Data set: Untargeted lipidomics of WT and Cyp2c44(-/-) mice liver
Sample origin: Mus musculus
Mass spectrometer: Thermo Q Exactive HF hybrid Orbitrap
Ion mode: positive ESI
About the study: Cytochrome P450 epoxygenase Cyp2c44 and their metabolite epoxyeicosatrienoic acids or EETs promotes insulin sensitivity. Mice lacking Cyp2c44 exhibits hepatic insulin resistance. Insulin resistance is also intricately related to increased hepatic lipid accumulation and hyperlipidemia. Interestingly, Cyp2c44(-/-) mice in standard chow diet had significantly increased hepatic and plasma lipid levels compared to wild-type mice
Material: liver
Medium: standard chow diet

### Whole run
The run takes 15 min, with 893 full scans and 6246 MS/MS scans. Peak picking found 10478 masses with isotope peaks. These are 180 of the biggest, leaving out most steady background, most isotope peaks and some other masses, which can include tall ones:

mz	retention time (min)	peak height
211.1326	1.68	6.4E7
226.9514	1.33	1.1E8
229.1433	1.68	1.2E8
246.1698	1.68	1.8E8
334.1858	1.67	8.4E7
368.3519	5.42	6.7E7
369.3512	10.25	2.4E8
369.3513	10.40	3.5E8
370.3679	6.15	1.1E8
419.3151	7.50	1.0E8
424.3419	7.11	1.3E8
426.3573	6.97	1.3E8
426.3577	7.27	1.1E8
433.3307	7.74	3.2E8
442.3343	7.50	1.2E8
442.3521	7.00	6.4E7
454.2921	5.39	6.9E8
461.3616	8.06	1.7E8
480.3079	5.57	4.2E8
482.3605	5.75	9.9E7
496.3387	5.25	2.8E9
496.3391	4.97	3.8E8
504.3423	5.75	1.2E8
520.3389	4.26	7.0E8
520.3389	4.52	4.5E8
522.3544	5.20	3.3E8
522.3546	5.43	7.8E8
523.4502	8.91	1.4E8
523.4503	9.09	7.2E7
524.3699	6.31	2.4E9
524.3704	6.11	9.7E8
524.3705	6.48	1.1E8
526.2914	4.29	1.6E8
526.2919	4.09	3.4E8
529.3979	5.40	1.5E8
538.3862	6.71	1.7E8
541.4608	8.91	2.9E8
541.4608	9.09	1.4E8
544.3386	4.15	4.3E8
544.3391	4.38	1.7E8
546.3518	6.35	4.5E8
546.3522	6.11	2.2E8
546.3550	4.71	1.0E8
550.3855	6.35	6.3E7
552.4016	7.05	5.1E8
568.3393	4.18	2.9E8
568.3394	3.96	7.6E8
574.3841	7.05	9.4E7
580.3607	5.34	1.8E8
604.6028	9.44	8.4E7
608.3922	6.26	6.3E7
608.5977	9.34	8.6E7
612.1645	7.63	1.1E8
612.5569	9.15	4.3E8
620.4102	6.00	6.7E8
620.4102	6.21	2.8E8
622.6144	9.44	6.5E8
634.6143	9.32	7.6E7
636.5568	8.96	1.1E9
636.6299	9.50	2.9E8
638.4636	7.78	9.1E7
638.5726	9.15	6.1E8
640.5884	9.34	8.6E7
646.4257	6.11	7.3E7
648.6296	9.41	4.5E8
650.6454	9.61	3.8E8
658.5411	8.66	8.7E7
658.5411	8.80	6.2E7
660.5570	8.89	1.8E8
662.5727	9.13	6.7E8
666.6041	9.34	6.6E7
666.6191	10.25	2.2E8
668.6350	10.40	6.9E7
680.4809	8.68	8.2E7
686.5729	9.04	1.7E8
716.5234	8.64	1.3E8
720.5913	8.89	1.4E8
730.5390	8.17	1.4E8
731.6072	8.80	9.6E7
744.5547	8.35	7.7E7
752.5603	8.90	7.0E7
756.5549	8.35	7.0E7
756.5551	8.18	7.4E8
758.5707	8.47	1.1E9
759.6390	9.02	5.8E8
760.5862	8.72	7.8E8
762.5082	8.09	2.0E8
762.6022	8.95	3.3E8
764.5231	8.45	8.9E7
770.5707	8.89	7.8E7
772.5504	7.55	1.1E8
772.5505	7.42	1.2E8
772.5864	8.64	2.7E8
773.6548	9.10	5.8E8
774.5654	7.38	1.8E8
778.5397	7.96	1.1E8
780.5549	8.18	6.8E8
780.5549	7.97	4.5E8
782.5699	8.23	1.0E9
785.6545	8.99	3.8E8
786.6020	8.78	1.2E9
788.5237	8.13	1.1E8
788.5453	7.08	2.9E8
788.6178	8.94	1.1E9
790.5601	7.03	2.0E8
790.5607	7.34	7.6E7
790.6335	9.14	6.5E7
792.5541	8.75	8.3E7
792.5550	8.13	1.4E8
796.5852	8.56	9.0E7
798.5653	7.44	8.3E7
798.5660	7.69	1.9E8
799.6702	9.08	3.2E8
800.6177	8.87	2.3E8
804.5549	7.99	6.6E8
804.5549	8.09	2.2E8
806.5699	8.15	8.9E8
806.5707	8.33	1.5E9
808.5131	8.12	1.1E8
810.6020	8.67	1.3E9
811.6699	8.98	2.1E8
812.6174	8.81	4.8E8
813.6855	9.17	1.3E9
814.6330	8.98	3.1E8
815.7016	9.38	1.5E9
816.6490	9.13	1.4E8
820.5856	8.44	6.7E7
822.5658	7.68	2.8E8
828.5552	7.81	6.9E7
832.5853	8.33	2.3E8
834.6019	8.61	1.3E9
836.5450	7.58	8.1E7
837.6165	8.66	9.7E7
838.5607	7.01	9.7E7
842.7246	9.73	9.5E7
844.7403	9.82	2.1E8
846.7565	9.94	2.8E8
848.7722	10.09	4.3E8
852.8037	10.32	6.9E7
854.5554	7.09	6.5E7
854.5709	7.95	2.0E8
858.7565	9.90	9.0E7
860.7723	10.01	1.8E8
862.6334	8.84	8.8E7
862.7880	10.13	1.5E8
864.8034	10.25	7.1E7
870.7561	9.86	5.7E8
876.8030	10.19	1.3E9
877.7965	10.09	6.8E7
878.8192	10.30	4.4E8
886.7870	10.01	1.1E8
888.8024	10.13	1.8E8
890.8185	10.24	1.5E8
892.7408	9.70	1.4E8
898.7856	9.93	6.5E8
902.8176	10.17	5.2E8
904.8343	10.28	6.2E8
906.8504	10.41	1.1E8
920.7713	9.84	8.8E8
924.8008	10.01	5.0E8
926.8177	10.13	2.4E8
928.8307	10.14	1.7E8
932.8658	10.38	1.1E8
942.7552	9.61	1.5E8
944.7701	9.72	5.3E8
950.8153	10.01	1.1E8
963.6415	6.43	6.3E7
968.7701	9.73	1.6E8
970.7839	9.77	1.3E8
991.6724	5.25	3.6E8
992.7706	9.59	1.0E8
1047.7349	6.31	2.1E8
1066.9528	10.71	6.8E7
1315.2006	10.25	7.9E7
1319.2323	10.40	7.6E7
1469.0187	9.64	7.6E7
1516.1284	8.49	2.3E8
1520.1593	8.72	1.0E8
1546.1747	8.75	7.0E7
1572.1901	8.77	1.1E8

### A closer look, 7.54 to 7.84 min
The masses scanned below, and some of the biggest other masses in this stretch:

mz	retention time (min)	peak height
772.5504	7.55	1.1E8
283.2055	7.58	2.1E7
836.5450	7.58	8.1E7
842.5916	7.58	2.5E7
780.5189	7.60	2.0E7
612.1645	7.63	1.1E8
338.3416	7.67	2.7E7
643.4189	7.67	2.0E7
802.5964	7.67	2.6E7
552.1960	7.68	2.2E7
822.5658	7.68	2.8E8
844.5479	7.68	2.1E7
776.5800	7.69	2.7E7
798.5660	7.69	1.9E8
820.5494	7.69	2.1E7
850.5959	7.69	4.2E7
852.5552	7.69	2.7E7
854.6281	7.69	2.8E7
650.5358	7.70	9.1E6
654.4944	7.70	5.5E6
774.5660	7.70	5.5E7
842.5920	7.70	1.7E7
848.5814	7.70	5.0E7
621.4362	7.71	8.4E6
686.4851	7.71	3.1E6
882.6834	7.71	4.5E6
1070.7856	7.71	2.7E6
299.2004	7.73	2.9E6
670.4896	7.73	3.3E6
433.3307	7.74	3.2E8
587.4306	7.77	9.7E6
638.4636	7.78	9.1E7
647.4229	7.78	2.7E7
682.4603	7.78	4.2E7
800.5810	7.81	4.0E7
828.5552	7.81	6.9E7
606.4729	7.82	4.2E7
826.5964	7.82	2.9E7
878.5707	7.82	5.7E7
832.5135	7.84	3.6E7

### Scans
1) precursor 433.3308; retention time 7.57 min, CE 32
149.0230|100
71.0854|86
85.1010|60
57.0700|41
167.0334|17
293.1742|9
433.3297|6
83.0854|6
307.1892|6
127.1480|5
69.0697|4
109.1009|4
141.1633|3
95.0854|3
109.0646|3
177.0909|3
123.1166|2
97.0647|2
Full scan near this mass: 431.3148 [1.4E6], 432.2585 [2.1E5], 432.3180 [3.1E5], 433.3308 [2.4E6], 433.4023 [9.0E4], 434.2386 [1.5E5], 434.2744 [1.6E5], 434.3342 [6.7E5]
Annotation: C27H45O4+; most likely C27H44O4 as [M+H]+. No structure assigned. (p = 0.89). Class: Benzene and substituted derivatives.
Possible structures for C27H44O4 [M+H]+ (probability): CC(C)CCCCCCCOC(=O)c1ccccc1C(=O)OCCCCCCC(C)C 0.14; 2-O-decyl 1-O-nonyl benzene-1,2-dicarboxylate, CCCCCCCCCCOC(=O)c1ccccc1C(=O)OCCCCCCCCC 0.09; other 0.77
Peak formulas, by exact mass: m/z 57.0700 C4H9+; m/z 69.0697 C5H9+; m/z 71.0854 C5H11+; m/z 83.0854 C6H11+; m/z 85.1010 C6H13+; m/z 127.1480 C9H19+; m/z 149.0230 C8H5O3+; m/z 167.0334 C8H7O4+; m/z 293.1742 C17H25O4+; m/z 307.1892 C18H27O4+; m/z 433.3297 precursor

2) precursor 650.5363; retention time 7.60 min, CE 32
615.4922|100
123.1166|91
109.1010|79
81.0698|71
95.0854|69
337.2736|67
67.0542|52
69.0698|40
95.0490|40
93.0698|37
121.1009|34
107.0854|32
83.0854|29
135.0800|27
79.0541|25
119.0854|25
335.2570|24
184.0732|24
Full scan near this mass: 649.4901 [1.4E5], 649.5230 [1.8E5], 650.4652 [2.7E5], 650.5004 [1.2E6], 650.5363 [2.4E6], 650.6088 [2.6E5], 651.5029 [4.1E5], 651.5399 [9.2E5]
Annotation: C39H72NO6+; most likely C39H68O6 as [M+NH4]+. No structure assigned. (p = 0.75).
Peak formulas, by exact mass: m/z 67.0542 C5H7+; m/z 69.0698 C5H9+; m/z 79.0541 C6H7+; m/z 81.0698 C6H9+; m/z 83.0854 C6H11+; m/z 93.0698 C7H9+; m/z 95.0490 C6H7O+; m/z 95.0854 C7H11+; m/z 107.0854 C8H11+; m/z 109.1010 C8H13+; m/z 119.0854 C9H11+; m/z 135.0800 C9H11O+; m/z 335.2570 C21H35O3+; m/z 337.2736 C21H37O3+

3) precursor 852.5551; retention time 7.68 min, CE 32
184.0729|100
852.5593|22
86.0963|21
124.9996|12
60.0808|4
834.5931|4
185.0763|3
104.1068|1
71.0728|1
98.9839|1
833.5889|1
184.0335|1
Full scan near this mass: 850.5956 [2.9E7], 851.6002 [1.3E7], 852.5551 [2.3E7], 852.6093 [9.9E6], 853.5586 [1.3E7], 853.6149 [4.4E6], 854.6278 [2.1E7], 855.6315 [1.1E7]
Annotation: Level 3: PC 42:11 | C50H78NO8P | [M+H]+.
Peak formulas, by exact mass: m/z 86.0963 C5H12N+; m/z 124.9996 C2H6O4P+; m/z 184.0729 C5H15NO4P+; m/z 852.5593 precursor

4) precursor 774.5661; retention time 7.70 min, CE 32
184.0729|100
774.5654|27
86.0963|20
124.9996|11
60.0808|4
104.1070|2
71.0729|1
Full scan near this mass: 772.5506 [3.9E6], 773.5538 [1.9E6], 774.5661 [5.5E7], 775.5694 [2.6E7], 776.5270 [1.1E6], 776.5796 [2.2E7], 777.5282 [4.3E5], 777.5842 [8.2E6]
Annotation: The ion is C42H81NO9P+. (p = 0.95). Class: Glycerophospholipids.
Peak formulas, by exact mass: m/z 60.0808 C3H10N+; m/z 86.0963 C5H12N+; m/z 124.9996 C2H6O4P+; m/z 184.0729 C5H15NO4P+; m/z 774.5654 precursor

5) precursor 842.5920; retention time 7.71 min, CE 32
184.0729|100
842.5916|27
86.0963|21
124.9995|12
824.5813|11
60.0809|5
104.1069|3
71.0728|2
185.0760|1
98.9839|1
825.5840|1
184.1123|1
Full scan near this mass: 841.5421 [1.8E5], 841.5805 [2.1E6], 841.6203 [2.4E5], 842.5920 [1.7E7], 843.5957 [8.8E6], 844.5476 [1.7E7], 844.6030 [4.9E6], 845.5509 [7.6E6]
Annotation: Tentatively the lipid PC 38:4;O2 (C46H84NO10P, [M+H]+). (p = 0.68).
Peak formulas, by exact mass: m/z 60.0809 C3H10N+; m/z 86.0963 C5H12N+; m/z 124.9995 C2H6O4P+; m/z 184.0729 C5H15NO4P+; m/z 824.5813 C46H83NO9P+ loss of H2O; m/z 842.5916 precursor

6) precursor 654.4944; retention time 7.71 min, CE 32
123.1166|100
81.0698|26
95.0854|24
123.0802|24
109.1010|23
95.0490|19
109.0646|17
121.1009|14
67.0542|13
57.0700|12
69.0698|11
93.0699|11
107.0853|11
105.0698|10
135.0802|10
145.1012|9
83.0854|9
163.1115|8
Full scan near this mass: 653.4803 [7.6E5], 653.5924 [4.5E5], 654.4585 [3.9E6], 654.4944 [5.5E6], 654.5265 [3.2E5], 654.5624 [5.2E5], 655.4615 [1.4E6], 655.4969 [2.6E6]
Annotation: C37H68NO8+; most likely C37H64O8 as [M+NH4]+. No structure assigned. (p = 0.80).
Peak formulas, by exact mass: m/z 57.0700 C4H9+; m/z 67.0542 C5H7+; m/z 69.0698 C5H9+; m/z 81.0698 C6H9+; m/z 83.0854 C6H11+; m/z 93.0699 C7H9+; m/z 95.0490 C6H7O+; m/z 95.0854 C7H11+; m/z 105.0698 C8H9+; m/z 107.0853 C8H11+; m/z 109.0646 C7H9O+; m/z 109.1010 C8H13+; m/z 135.0802 C9H11O+; m/z 145.1012 C11H13+; m/z 163.1115 C11H15O+

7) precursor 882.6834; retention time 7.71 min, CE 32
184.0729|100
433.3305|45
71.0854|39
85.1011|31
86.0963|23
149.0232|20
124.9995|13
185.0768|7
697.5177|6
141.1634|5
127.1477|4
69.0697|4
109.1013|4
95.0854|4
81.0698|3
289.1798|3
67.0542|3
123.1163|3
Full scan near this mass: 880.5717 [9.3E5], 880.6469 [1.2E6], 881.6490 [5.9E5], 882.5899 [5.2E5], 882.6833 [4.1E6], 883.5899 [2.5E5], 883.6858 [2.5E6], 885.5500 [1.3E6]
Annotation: Elutes with scan 1, and together they fit one molecule, C27H44O4, as [M+H]+ there and [2M+NH4]+ here. From this scan alone: Small ions: 86.0963 C5H12N+, 85.1011 C6H13+, 71.0854 C5H11+.

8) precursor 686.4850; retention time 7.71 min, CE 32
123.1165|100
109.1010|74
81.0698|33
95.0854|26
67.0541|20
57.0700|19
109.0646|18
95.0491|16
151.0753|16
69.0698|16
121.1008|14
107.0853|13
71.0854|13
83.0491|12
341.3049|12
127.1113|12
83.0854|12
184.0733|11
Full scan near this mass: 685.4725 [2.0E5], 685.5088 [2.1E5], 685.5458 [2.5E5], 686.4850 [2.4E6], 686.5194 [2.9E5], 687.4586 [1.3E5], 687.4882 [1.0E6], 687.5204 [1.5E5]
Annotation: Small ions: 109.1010 C8H13+, 107.0853 C8H11+, 95.0854 C7H11+, 83.0854 C6H11+, 81.0698 C6H9+, 71.0854 C5H11+, 69.0698 C5H9+, 67.0541 C5H7+, 57.0700 C4H9+. Formula candidates: C37H68NO10+ 0.41.

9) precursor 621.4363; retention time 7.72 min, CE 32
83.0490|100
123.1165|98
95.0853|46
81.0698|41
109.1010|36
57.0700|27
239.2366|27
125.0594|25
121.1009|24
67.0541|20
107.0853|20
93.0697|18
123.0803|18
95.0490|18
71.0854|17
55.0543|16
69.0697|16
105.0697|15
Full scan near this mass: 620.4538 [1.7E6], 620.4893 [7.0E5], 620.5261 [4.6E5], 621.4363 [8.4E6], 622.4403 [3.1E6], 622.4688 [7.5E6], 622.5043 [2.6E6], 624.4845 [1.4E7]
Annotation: Best ion formula, uncertain: C36H61O8+. (p = 0.53).
Peak formulas, by exact mass: m/z 55.0543 C4H7+; m/z 57.0700 C4H9+; m/z 67.0541 C5H7+; m/z 69.0697 C5H9+; m/z 71.0854 C5H11+; m/z 81.0698 C6H9+; m/z 83.0490 C5H7O+; m/z 93.0697 C7H9+; m/z 95.0490 C6H7O+; m/z 95.0853 C7H11+; m/z 105.0697 C8H9+; m/z 107.0853 C8H11+; m/z 109.1010 C8H13+; m/z 125.0594 C7H9O2+; m/z 239.2366 C16H31O+

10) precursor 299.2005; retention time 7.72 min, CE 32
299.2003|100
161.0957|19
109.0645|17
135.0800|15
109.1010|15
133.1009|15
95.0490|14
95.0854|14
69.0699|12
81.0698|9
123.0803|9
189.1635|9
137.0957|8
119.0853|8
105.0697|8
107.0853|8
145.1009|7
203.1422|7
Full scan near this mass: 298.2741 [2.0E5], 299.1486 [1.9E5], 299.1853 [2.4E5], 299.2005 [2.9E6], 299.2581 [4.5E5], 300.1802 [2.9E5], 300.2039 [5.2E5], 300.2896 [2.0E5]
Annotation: The ion is C20H27O2+. (p = 1.00).
Peak formulas, by exact mass: m/z 69.0699 C5H9+; m/z 81.0698 C6H9+; m/z 95.0490 C6H7O+; m/z 95.0854 C7H11+; m/z 105.0697 C8H9+; m/z 107.0853 C8H11+; m/z 109.0645 C7H9O+; m/z 109.1010 C8H13+; m/z 119.0853 C9H11+; m/z 133.1009 C10H13+; m/z 135.0800 C9H11O+; m/z 137.0957 C9H13O+; m/z 145.1009 C11H13+; m/z 161.0957 C11H13O+; m/z 189.1635 C14H21+; m/z 203.1422 C14H19O+ loss of C6H8O; m/z 299.2003 precursor

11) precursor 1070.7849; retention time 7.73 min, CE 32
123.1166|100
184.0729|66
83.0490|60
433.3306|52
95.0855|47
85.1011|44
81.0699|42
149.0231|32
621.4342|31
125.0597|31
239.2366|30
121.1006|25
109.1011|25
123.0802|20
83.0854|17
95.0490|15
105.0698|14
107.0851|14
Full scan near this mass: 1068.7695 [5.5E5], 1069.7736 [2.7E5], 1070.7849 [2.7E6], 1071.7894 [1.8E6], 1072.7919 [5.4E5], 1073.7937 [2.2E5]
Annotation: Small ions: 109.1011 C8H13+, 107.0851 C8H11+, 105.0698 C8H9+, 95.0855 C7H11+, 85.1011 C6H13+, 83.0854 C6H11+, 81.0699 C6H9+.

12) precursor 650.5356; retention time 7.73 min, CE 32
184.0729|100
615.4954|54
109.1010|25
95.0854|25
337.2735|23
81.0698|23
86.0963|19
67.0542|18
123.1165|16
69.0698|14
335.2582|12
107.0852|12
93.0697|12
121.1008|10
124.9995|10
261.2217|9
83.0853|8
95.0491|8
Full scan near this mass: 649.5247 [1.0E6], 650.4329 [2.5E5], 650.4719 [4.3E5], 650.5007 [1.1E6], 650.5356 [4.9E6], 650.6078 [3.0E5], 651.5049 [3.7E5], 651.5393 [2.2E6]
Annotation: Losses from the precursor: H2O + NH3 to 615.4954. Small ions: 109.1010 C8H13+, 107.0852 C8H11+, 95.0854 C7H11+, 93.0697 C7H9+, 86.0963 C5H12N+, 83.0853 C6H11+, 81.0698 C6H9+, 69.0698 C5H9+, 67.0542 C5H7+.

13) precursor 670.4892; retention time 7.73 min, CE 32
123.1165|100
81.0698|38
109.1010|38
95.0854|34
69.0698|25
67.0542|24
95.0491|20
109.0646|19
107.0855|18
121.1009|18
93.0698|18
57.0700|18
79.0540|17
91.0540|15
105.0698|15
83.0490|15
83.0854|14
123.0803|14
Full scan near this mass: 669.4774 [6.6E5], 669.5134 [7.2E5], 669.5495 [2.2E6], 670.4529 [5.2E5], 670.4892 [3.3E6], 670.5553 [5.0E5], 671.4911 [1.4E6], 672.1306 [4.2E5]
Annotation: Small ions: 109.1010 C8H13+, 107.0855 C8H11+, 105.0698 C8H9+, 95.0854 C7H11+, 93.0698 C7H9+, 91.0540 C7H7+, 83.0854 C6H11+, 81.0698 C6H9+, 79.0540 C6H7+, 69.0698 C5H9+, 67.0542 C5H7+, 57.0700 C4H9+. Formula candidates: C37H68NO9+ 0.48.

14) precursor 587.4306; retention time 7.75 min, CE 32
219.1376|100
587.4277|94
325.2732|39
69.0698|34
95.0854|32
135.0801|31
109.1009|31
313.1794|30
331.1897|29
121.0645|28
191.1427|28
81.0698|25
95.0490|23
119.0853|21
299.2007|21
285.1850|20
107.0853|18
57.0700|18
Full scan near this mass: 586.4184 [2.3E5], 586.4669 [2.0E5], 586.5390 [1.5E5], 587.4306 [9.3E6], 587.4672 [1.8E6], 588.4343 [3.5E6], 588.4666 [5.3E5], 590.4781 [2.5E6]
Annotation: Best ion formula, uncertain: C36H59O6+. (p = 0.87).
Peak formulas, by exact mass: m/z 57.0700 C4H9+; m/z 69.0698 C5H9+; m/z 81.0698 C6H9+; m/z 95.0490 C6H7O+; m/z 95.0854 C7H11+; m/z 107.0853 C8H11+; m/z 109.1009 C8H13+; m/z 119.0853 C9H11+; m/z 121.0645 C8H9O+; m/z 135.0801 C9H11O+; m/z 191.1427 C13H19O+; m/z 219.1376 C14H19O2+; m/z 285.1850 C19H25O2+; m/z 299.2007 C20H27O2+; m/z 313.1794 C20H25O3+; m/z 325.2732 C20H37O3+; m/z 331.1897 C20H27O4+; m/z 587.4277 precursor

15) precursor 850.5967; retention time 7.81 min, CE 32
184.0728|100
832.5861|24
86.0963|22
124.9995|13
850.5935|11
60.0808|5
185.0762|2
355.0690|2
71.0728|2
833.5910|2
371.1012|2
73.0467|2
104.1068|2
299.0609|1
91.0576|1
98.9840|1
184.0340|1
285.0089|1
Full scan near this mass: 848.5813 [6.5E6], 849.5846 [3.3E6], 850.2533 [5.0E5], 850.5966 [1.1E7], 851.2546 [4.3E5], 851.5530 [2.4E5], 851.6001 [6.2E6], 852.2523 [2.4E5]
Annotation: Tentatively the lipid PC 40:6;O (C48H84NO9P, [M+H]+). (p = 0.67).
Peak formulas, by exact mass: m/z 60.0808 C3H10N+; m/z 86.0963 C5H12N+; m/z 124.9995 C2H6O4P+; m/z 184.0728 C5H15NO4P+; m/z 832.5861 C48H83NO8P+ loss of H2O; m/z 850.5935 precursor

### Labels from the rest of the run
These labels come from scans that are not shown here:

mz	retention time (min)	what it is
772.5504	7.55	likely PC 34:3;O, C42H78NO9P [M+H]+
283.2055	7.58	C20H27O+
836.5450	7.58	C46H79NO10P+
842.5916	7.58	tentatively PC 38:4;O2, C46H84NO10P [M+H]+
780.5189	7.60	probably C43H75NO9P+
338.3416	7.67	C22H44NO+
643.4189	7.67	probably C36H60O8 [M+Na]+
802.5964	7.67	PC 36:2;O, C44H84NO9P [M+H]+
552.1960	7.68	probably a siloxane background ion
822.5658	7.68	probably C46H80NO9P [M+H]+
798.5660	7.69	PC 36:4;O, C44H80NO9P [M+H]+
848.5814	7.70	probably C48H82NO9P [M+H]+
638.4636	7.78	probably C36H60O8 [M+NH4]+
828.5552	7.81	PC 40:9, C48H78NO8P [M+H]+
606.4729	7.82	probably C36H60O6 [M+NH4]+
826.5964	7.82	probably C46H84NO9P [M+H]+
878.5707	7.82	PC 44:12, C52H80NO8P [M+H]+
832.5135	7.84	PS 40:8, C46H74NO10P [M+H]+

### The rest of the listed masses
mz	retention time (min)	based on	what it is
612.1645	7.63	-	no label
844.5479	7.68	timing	probably [M+Na]+ of the molecule that gives 822.5658 (C46H80NO9P)
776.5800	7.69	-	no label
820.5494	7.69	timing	probably [M+Na]+ of the molecule that gives 798.5660 (PC 36:4;O)
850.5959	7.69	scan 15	tentatively PC 40:6;O, C48H84NO9P [M+H]+
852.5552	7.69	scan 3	PC 42:11, C50H78NO8P [M+H]+
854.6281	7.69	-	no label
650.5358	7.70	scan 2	probably C39H68O6 [M+NH4]+
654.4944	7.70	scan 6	probably C37H64O8 [M+NH4]+
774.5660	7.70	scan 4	C42H81NO9P+
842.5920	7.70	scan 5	tentatively PC 38:4;O2, C46H84NO10P [M+H]+
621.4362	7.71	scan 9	tentatively C36H61O8+
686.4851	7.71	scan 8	no label
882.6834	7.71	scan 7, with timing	probably [2M+NH4]+ of the molecule that gives 433.3307 (C27H44O4)
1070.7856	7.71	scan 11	no label
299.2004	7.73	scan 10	C20H27O2+
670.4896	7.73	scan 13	no label
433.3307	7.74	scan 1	probably C27H44O4 [M+H]+
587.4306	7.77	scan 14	tentatively C36H59O6+
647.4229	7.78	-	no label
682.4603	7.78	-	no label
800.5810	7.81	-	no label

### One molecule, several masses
- At 7.68 min, 2 masses probably come from one molecule, C46H80NO9P: 822.5658 [M+H]+ and 844.5479 [M+Na]+.
- At 7.69 min, 2 masses probably come from one molecule, PC 36:4;O (C44H80NO9P): 798.5660 [M+H]+ and 820.5494 [M+Na]+.
- At 7.74 min, 2 masses probably come from one molecule, C27H44O4: 433.3307 [M+H]+ and 882.6834 [2M+NH4]+.